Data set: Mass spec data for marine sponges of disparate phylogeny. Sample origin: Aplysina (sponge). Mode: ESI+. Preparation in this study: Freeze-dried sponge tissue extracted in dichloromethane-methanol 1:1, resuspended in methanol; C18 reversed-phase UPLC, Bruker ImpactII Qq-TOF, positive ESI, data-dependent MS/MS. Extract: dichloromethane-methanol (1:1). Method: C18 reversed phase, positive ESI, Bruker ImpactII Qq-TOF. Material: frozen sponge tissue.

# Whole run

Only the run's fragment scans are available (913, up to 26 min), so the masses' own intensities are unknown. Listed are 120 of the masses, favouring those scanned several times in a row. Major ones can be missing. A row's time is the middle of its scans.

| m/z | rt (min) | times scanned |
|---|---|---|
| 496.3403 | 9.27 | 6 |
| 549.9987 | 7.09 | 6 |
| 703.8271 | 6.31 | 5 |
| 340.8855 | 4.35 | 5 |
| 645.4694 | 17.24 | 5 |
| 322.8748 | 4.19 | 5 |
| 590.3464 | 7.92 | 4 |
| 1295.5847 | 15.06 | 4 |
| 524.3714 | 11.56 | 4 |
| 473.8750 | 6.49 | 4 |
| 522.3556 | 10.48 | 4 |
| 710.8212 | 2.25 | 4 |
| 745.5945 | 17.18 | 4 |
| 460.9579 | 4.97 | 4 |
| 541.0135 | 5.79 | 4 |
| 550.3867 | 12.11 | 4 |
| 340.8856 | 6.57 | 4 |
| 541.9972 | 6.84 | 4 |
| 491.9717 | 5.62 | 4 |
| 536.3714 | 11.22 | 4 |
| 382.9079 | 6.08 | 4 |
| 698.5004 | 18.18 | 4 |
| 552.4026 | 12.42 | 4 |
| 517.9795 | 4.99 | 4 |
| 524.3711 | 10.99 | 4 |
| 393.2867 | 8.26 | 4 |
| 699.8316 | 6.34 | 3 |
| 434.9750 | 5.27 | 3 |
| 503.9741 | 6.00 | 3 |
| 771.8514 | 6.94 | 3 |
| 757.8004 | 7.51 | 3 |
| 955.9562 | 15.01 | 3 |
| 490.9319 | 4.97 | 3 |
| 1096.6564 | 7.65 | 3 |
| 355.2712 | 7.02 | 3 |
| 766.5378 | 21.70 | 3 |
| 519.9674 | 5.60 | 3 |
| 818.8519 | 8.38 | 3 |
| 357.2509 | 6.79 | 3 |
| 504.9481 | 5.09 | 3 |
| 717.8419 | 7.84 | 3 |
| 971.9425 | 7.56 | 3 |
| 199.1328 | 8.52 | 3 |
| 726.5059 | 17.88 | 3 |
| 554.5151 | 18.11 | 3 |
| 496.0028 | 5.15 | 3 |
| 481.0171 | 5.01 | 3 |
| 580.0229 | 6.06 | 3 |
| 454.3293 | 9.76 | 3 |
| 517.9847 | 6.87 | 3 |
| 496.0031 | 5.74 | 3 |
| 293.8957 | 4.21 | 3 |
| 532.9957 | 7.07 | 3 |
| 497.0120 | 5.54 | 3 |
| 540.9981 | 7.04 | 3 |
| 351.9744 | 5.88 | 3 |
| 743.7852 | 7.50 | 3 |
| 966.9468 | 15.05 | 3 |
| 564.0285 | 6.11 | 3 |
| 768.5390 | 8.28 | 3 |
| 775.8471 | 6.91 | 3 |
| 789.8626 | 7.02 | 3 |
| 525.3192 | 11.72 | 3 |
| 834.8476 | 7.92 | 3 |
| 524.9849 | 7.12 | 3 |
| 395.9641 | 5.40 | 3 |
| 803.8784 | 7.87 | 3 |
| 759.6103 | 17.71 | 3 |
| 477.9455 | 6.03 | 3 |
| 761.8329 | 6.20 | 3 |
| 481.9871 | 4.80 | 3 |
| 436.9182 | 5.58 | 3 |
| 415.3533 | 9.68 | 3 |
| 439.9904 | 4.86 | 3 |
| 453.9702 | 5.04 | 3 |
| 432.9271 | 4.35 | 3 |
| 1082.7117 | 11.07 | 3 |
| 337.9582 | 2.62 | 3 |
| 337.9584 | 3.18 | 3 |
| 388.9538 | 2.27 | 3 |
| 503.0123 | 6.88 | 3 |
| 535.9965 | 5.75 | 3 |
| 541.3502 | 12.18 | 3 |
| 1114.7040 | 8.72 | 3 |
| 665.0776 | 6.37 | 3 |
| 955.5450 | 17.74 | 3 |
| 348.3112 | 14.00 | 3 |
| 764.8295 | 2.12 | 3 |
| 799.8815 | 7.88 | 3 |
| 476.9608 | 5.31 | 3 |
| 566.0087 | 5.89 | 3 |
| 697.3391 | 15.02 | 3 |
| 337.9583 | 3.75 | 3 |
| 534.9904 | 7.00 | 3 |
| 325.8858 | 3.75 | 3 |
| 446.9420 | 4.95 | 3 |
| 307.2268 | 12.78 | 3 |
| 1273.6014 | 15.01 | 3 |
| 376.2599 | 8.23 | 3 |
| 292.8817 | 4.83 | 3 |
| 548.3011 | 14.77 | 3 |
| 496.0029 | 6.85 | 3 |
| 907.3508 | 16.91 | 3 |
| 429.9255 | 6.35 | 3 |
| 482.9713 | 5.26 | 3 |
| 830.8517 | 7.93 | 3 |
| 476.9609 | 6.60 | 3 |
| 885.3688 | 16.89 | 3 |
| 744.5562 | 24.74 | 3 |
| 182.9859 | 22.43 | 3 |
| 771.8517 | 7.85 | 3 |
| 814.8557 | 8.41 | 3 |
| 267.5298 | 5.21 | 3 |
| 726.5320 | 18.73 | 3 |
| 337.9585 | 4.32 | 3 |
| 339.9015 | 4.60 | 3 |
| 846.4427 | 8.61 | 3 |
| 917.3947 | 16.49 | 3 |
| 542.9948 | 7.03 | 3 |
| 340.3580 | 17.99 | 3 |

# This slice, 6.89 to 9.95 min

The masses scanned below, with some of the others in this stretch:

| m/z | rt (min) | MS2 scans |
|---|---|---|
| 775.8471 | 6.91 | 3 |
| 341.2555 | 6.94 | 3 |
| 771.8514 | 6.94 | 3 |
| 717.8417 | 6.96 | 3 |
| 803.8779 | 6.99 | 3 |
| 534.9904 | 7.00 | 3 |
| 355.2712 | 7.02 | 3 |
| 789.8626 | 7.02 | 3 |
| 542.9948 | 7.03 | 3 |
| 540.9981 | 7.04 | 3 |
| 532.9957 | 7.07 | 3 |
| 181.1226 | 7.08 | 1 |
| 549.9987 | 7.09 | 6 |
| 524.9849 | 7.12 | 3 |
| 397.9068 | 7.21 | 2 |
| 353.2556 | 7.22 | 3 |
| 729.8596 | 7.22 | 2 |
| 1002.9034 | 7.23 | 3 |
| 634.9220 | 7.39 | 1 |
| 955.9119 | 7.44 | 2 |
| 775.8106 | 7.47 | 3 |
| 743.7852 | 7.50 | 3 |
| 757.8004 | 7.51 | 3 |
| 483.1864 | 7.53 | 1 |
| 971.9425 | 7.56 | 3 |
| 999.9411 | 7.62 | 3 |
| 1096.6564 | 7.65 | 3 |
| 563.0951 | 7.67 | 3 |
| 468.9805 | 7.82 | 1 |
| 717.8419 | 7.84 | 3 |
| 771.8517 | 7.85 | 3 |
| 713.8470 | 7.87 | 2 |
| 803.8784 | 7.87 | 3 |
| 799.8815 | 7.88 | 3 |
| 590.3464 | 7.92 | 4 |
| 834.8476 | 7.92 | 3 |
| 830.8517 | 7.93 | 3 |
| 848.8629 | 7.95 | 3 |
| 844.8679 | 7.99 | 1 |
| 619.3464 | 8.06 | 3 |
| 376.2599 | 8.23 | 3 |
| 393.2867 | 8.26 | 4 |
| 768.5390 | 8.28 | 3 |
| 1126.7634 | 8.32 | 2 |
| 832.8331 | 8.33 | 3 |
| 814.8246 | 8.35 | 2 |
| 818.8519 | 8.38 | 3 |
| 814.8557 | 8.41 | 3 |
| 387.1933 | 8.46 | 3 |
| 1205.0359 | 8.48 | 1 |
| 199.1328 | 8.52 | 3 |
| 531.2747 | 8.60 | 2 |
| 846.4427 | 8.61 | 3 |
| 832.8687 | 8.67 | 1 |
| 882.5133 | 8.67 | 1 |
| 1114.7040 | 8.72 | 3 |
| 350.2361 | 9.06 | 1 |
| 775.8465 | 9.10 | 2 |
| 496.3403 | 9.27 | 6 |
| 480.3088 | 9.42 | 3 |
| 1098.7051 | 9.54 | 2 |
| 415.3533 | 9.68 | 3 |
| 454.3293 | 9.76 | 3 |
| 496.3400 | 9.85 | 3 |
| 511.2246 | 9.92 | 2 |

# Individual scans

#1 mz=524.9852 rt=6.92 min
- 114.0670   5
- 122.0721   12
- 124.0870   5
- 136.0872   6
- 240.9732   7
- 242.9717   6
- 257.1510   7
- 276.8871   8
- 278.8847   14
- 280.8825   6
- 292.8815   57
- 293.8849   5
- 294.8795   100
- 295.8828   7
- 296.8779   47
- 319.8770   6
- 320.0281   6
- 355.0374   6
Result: Reads as inorganic or metal-containing ion. (p = 0.80)

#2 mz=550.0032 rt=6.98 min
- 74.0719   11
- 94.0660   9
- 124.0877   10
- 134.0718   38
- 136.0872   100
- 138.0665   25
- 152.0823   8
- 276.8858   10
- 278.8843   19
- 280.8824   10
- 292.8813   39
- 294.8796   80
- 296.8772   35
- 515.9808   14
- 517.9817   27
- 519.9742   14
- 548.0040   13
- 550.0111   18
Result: Small ions: 138.0665 C6H8N3O+, 136.0872 C7H10N3+.

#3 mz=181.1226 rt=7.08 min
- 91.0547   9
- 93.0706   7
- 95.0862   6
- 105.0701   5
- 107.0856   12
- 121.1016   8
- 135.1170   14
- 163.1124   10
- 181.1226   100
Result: [M+H]+ of C11H16O2, probably Dihydroactinidiolide, CC1(C)CCCC2(C)OC(=O)C=C12. (p = 0.80).
Annotated peaks:
- 91.0547 C7H7+ loss of C4H10O2
- 93.0706 C7H9+ loss of C4H8O2
- 95.0862 C7H11+ loss of C4H6O2
- 105.0701 C8H9+ loss of C3H8O2
- 107.0856 C8H11+ loss of C3H6O2
- 121.1016 C9H13+ loss of C2H4O2
- 135.1170 C10H15+ loss of CH2O2
- 163.1124 C11H15O+ loss of H2O
- 181.1226 precursor
Possible structures for C11H16O2 [M+H]+ (probability):
- Dihydroactinidiolide, CC1(C)CCCC2(C)OC(=O)C=C12, p=80%
- something else, p=20%

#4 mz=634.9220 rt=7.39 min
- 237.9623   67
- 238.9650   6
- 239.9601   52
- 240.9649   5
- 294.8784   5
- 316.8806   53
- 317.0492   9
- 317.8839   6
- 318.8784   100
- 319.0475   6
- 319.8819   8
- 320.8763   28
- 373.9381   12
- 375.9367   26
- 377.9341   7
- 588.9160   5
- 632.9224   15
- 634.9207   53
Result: Reads as inorganic or metal-containing ion. (p = 0.80)

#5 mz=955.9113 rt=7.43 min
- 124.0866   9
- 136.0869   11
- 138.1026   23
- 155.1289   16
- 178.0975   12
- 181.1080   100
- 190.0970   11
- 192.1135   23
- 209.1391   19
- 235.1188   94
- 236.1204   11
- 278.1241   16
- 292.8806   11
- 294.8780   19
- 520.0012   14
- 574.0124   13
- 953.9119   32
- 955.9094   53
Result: Small ions: 155.1289 C7H15N4+, 138.1026 C7H12N3+, 136.0869 C7H10N3+, 124.0866 C6H10N3+.

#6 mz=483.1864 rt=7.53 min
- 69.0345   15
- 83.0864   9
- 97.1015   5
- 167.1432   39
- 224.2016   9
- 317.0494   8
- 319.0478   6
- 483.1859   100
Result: Small ions: 167.1432 C11H19O+, 97.1015 C7H13+.

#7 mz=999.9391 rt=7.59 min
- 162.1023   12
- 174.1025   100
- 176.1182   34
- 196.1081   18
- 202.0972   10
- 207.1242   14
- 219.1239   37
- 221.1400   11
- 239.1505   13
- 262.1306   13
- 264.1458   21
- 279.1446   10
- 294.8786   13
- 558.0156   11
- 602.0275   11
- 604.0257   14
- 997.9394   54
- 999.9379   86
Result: Small ions: 174.1025 C10H12N3+, 162.1023 C9H12N3+.

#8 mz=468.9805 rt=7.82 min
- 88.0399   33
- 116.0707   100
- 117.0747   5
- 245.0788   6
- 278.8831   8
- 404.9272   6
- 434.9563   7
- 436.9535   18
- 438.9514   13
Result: Losses from the precursor: CH4O to 436.9535. Small ions: 116.0707 C5H10NO2+.

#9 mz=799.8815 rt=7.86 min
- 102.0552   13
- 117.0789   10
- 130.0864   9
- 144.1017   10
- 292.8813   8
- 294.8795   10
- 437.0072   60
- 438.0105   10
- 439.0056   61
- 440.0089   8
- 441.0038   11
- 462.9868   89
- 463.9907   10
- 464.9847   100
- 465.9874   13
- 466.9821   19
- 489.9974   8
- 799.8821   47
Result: Small ions: 144.1017 C7H14NO2+, 130.0864 C6H12NO2+, 102.0552 C4H8NO2+.

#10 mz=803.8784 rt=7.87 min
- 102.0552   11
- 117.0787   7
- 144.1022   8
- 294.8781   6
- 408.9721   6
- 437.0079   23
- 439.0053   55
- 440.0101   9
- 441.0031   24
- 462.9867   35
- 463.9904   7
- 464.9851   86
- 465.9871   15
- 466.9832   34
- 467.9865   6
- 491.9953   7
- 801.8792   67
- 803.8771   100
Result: Small ions: 144.1022 C7H14NO2+, 102.0552 C4H8NO2+.

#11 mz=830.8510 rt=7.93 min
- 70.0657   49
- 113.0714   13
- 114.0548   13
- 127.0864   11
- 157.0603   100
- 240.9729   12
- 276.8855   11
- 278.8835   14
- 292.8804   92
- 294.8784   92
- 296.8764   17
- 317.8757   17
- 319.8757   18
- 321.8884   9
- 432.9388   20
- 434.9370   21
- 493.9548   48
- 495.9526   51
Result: Small ions: 157.0603 C6H9N2O3+, 127.0864 C6H11N2O+, 114.0548 C5H8NO2+, 113.0714 C5H9N2O+.

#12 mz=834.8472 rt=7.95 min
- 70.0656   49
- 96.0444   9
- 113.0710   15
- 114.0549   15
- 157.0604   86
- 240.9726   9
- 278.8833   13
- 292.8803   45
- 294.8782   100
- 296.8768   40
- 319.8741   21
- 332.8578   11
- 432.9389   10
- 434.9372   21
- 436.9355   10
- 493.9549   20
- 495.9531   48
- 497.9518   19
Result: Small ions: 157.0604 C6H9N2O3+, 114.0549 C5H8NO2+, 113.0710 C5H9N2O+, 96.0444 C5H6NO+.

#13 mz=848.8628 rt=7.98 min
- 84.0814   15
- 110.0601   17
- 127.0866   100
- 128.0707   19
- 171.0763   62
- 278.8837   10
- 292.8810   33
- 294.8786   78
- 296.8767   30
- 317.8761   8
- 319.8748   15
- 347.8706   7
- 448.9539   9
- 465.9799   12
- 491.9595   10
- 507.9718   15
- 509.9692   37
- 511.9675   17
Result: Small ions: 171.0763 C7H11N2O3+, 128.0707 C6H10NO2+, 127.0866 C6H11N2O+, 110.0601 C6H8NO+.

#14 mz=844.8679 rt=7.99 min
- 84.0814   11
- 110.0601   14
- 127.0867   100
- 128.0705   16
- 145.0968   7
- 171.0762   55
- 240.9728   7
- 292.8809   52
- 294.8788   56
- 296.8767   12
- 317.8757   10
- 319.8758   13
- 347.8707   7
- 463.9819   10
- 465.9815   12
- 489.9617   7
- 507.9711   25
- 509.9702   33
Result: Small ions: 171.0762 C7H11N2O3+, 145.0968 C6H13N2O2+, 128.0705 C6H10NO2+, 127.0867 C6H11N2O+, 110.0601 C6H8NO+.

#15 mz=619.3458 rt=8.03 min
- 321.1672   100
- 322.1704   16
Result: Best ion formula, uncertain: C32H52NaO10+. (p = 0.75).
Annotated peaks:
- 321.1672 C16H26NaO5+

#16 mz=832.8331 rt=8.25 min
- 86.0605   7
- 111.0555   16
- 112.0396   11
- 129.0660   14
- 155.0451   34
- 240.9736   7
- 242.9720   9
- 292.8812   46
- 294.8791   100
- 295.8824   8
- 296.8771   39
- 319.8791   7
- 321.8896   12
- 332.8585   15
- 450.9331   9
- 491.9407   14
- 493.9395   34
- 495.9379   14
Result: Small ions: 155.0451 C6H7N2O3+, 129.0660 C5H9N2O2+, 112.0396 C5H6NO2+, 111.0555 C5H7N2O+.

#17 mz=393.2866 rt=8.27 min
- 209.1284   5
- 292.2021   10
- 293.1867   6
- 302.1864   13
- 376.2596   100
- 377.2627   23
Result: Tentatively CC(C)(C)C(=O)Nc1cc(NC(=O)C(C)(C)C)cc(NC(=O)C(C)(C)C)c1 (C21H33N3O3, [M+NH4]+). (p = 0.67).
Annotated peaks:
- 209.1284 C11H17N2O2+ loss of C10H20N2O
- 292.2021 C16H26N3O2+ loss of C5H11NO
- 293.1867 C16H25N2O3+ loss of C5H12N2
- 302.1864 C19H26O3+•
- 376.2596 C21H34N3O3+ loss of NH3
Possible structures for C21H33N3O3 [M+NH4]+ (probability):
- CC(C)(C)C(=O)Nc1cc(NC(=O)C(C)(C)C)cc(NC(=O)C(C)(C)C)c1, p=67%
- N-[3,5-bis(2-methylbutanoylamino)phenyl]-2-methylbutanamide, CCC(C)C(=O)Nc1cc(NC(=O)C(C)CC)cc(NC(=O)C(C)CC)c1, p=5%
- something else, p=28%

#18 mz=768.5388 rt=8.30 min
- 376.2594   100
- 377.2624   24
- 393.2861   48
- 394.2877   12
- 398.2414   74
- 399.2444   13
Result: Comes out with scan 17, and the two masses fit one molecule, C21H33N3O3, as [M+NH4]+ there and [2M+NH4]+ here. Tentatively CC(C)(C)C(=O)Nc1cc(NC(=O)C(C)(C)C)cc(NC(=O)C(C)(C)C)c1 (C21H33N3O3, [2M+NH4]+). Another ion of the same compound would help confirm this. (p = 0.65).
Annotated peaks:
- 376.2594 C21H34N3O3+
- 393.2861 C21H37N4O3+

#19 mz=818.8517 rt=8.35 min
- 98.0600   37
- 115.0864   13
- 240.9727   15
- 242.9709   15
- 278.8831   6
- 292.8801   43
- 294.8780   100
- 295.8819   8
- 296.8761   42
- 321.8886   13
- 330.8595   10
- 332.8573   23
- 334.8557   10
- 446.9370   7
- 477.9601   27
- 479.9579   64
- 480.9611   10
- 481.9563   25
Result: Small ions: 115.0864 C5H11N2O+, 98.0600 C5H8NO+.

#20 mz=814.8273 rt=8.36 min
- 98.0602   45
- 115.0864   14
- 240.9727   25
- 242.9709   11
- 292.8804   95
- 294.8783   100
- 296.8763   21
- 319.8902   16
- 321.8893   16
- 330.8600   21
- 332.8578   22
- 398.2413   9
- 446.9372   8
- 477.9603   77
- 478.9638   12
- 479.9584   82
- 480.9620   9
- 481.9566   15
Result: Small ions: 115.0864 C5H11N2O+, 98.0602 C5H8NO+.

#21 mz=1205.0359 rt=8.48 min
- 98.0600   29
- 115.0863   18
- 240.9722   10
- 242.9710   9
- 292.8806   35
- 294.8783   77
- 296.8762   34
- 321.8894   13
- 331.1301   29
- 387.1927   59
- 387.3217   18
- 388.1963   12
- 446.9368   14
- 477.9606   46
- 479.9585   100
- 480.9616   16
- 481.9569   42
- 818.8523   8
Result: Small ions: 115.0863 C5H11N2O+, 98.0600 C5H8NO+.

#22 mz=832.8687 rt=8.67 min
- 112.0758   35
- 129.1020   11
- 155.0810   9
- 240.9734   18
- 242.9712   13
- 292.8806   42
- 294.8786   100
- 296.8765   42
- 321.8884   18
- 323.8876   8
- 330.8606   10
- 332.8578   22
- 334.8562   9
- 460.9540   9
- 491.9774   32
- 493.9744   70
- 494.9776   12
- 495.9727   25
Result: Small ions: 155.0810 C7H11N2O2+, 129.1020 C6H13N2O+, 112.0758 C6H10NO+.

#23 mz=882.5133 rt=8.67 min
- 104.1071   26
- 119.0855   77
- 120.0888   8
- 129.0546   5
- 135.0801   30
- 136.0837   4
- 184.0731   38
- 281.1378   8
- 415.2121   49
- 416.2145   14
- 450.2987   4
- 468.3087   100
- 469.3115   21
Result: Small ions: 135.0801 C9H11O+, 129.0546 C6H9O3+, 119.0855 C9H11+, 104.1071 C5H14NO+. Commonly read as 104.1071 (choline), though other structures fit.

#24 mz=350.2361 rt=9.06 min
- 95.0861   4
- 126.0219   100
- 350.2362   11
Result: Best ion formula, uncertain: C17H36NO4S+. (p = 0.86).
Annotated peaks:
- 95.0861 C7H11+
- 126.0219 C2H8NO3S+
- 350.2362 precursor

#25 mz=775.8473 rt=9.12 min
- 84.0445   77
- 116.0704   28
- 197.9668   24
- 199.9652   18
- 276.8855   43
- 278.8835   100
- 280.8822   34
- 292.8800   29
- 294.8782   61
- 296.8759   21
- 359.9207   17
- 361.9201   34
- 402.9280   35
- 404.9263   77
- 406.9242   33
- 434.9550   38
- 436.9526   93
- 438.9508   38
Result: Small ions: 116.0704 C5H10NO2+, 84.0445 C4H6NO+. Commonly read as 84.0445 (glutamate or glutamine fragment), though other structures fit.

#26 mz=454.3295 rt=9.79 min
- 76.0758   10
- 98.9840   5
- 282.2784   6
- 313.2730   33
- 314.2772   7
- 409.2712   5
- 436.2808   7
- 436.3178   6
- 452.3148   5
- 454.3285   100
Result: Probably LPE O-17:0, C22H48NO6P, as [M+H]+. (p = 0.70).
Annotated peaks:
- 76.0758 C3H10NO+
- 98.9840 H4O4P+
- 282.2784 C18H36NO+
- 313.2730 C19H37O3+
- 409.2712 C20H42O6P+ loss of C2H7N
- 436.3178 C22H47NO5P+ loss of H2O
- 454.3285 precursor

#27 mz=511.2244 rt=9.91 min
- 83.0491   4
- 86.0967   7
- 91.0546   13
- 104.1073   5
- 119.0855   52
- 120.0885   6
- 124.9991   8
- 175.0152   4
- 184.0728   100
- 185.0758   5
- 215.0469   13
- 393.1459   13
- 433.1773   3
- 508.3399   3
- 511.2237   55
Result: Small ions: 119.0855 C9H11+, 91.0546 C7H7+, 86.0967 C5H12N+.

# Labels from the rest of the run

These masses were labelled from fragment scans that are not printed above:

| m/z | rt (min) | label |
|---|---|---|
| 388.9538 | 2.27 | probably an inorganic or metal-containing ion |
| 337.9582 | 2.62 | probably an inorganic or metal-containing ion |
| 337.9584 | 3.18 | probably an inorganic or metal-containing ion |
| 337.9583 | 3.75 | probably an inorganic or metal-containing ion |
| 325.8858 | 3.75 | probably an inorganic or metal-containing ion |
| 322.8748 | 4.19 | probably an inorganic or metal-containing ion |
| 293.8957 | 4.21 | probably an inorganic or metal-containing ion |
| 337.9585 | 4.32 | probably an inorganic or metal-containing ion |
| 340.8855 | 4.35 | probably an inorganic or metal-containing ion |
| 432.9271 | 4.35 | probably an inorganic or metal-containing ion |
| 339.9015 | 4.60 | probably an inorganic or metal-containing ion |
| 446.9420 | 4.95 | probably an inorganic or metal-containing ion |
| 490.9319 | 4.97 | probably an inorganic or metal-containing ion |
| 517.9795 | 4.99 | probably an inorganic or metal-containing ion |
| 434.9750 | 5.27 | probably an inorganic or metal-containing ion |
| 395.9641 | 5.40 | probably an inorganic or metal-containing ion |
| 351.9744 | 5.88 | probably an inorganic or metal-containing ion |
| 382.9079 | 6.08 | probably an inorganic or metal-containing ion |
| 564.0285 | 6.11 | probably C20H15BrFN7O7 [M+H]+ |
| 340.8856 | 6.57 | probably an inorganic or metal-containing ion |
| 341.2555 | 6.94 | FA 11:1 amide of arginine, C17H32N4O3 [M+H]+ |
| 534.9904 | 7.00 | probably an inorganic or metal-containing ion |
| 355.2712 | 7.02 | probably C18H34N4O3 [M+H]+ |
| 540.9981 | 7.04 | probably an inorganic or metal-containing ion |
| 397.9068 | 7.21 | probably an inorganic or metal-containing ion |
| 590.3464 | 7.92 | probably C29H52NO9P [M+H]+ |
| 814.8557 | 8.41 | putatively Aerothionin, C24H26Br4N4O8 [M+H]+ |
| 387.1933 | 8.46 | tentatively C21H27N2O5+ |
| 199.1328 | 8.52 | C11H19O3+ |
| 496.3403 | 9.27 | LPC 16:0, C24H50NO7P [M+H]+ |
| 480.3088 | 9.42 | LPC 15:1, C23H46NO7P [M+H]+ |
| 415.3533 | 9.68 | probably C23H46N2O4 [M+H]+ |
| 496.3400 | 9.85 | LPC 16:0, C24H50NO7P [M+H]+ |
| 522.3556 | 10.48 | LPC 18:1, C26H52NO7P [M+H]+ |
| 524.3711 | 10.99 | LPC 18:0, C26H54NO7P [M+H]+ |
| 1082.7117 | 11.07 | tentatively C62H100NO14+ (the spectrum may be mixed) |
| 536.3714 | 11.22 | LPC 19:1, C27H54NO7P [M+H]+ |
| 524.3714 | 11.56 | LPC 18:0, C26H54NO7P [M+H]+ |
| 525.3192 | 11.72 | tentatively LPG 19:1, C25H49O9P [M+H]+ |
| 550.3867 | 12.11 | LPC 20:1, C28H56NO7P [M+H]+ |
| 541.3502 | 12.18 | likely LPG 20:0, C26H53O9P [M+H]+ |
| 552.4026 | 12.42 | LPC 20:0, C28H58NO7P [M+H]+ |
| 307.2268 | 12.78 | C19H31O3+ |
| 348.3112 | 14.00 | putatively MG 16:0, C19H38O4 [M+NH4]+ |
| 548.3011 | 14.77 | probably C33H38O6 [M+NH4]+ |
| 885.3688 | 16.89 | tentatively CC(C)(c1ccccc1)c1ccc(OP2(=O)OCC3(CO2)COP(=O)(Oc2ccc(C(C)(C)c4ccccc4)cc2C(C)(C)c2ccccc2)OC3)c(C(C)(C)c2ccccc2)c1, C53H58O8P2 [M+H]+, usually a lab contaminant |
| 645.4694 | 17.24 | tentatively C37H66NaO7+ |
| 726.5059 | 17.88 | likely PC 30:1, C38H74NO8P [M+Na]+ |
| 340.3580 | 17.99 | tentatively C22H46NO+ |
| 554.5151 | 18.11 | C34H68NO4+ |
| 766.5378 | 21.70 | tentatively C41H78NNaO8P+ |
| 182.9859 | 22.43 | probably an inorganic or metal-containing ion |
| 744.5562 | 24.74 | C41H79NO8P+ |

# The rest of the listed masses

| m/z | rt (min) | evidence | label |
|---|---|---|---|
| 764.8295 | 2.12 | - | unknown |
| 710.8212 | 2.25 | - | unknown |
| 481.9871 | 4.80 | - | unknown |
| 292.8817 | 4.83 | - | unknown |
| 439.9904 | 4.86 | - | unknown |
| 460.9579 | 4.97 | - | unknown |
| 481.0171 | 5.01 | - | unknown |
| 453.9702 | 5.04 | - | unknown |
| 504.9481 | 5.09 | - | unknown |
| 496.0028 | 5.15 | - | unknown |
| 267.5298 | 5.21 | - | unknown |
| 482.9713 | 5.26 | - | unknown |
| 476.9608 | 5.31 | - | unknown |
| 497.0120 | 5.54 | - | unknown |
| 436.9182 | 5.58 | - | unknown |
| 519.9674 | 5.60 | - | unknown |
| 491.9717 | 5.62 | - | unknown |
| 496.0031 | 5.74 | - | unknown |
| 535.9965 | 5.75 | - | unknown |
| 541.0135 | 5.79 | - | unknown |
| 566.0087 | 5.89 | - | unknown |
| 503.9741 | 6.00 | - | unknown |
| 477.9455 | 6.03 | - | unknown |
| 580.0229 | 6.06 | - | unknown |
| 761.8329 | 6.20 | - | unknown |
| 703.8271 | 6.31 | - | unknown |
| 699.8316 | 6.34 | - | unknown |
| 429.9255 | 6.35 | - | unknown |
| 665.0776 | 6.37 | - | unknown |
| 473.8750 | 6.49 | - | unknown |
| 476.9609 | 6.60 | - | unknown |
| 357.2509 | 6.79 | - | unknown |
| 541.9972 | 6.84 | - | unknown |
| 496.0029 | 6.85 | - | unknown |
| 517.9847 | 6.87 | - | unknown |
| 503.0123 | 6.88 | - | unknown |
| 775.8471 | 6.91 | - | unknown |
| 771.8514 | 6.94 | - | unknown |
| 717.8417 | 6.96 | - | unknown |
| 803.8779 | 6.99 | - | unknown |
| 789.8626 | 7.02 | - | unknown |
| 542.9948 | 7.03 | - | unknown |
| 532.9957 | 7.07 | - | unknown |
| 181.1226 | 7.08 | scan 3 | likely Dihydroactinidiolide, C11H16O2 [M+H]+ |
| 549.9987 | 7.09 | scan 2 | unknown |
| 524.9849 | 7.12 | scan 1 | probably an inorganic or metal-containing ion |
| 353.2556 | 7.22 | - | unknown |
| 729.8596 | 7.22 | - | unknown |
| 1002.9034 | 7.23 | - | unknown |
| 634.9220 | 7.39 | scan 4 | probably an inorganic or metal-containing ion |
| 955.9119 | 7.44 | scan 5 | unknown |
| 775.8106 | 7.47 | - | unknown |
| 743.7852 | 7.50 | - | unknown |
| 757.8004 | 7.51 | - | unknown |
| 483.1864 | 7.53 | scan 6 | unknown |
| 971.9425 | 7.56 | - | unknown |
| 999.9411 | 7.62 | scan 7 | unknown |
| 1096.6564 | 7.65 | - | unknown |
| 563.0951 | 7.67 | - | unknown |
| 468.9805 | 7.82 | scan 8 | unknown |
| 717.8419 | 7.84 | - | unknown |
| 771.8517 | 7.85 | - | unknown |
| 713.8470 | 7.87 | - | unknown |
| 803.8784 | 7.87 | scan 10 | unknown |
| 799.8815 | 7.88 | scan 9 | unknown |
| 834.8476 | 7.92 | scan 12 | unknown |
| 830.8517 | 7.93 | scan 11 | unknown |
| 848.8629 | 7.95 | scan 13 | unknown |
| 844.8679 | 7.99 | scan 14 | unknown |
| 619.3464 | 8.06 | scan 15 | tentatively C32H52NaO10+ |
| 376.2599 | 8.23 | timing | probably [M+H]+ of the molecule that gives 393.2867 (C21H33N3O3), usually a lab contaminant |
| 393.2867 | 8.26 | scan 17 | tentatively CC(C)(C)C(=O)Nc1cc(NC(=O)C(C)(C)C)cc(NC(=O)C(C)(C)C)c1, C21H33N3O3 [M+NH4]+, usually a lab contaminant |
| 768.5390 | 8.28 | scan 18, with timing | probably [2M+NH4]+ of the molecule that gives 393.2867 (C21H33N3O3), usually a lab contaminant |
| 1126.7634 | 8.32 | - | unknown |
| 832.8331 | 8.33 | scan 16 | unknown |
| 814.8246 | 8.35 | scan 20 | unknown |
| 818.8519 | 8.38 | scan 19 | unknown |
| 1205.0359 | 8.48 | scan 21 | unknown |
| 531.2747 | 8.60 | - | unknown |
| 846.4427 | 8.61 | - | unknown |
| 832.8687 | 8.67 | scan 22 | unknown |
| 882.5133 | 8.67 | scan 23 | unknown |
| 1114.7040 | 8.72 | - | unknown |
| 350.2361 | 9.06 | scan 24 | tentatively C17H36NO4S+ |
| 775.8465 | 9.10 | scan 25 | unknown |
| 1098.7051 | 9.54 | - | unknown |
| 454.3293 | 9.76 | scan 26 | likely LPE O-17:0, C22H48NO6P [M+H]+ |
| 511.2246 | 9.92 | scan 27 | unknown |
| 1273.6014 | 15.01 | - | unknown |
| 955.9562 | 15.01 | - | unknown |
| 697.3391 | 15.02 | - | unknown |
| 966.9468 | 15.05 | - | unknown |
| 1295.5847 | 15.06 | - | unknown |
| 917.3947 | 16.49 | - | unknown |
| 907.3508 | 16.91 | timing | probably [M+Na]+ of the molecule that gives 885.3688 (C53H58O8P2), usually a lab contaminant |
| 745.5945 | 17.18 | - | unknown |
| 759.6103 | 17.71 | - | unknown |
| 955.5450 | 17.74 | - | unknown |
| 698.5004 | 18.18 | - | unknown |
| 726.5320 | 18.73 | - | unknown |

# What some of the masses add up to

- At 8.26 min, 3 masses probably come from one molecule, tentatively CC(C)(C)C(=O)Nc1cc(NC(=O)C(C)(C)C)cc(NC(=O)C(C)(C)C)c1 (C21H33N3O3), usually a lab contaminant: 393.2867 [M+NH4]+, 376.2599 [M+H]+ and 768.5390 [2M+NH4]+.
- At 16.89 min, 2 masses probably come from one molecule, tentatively CC(C)(c1ccccc1)c1ccc(OP2(=O)OCC3(CO2)COP(=O)(Oc2ccc(C(C)(C)c4ccccc4)cc2C(C)(C)c2ccccc2)OC3)c(C(C)(C)c2ccccc2)c1 (C53H58O8P2), usually a lab contaminant: 885.3688 [M+H]+ and 907.3508 [M+Na]+.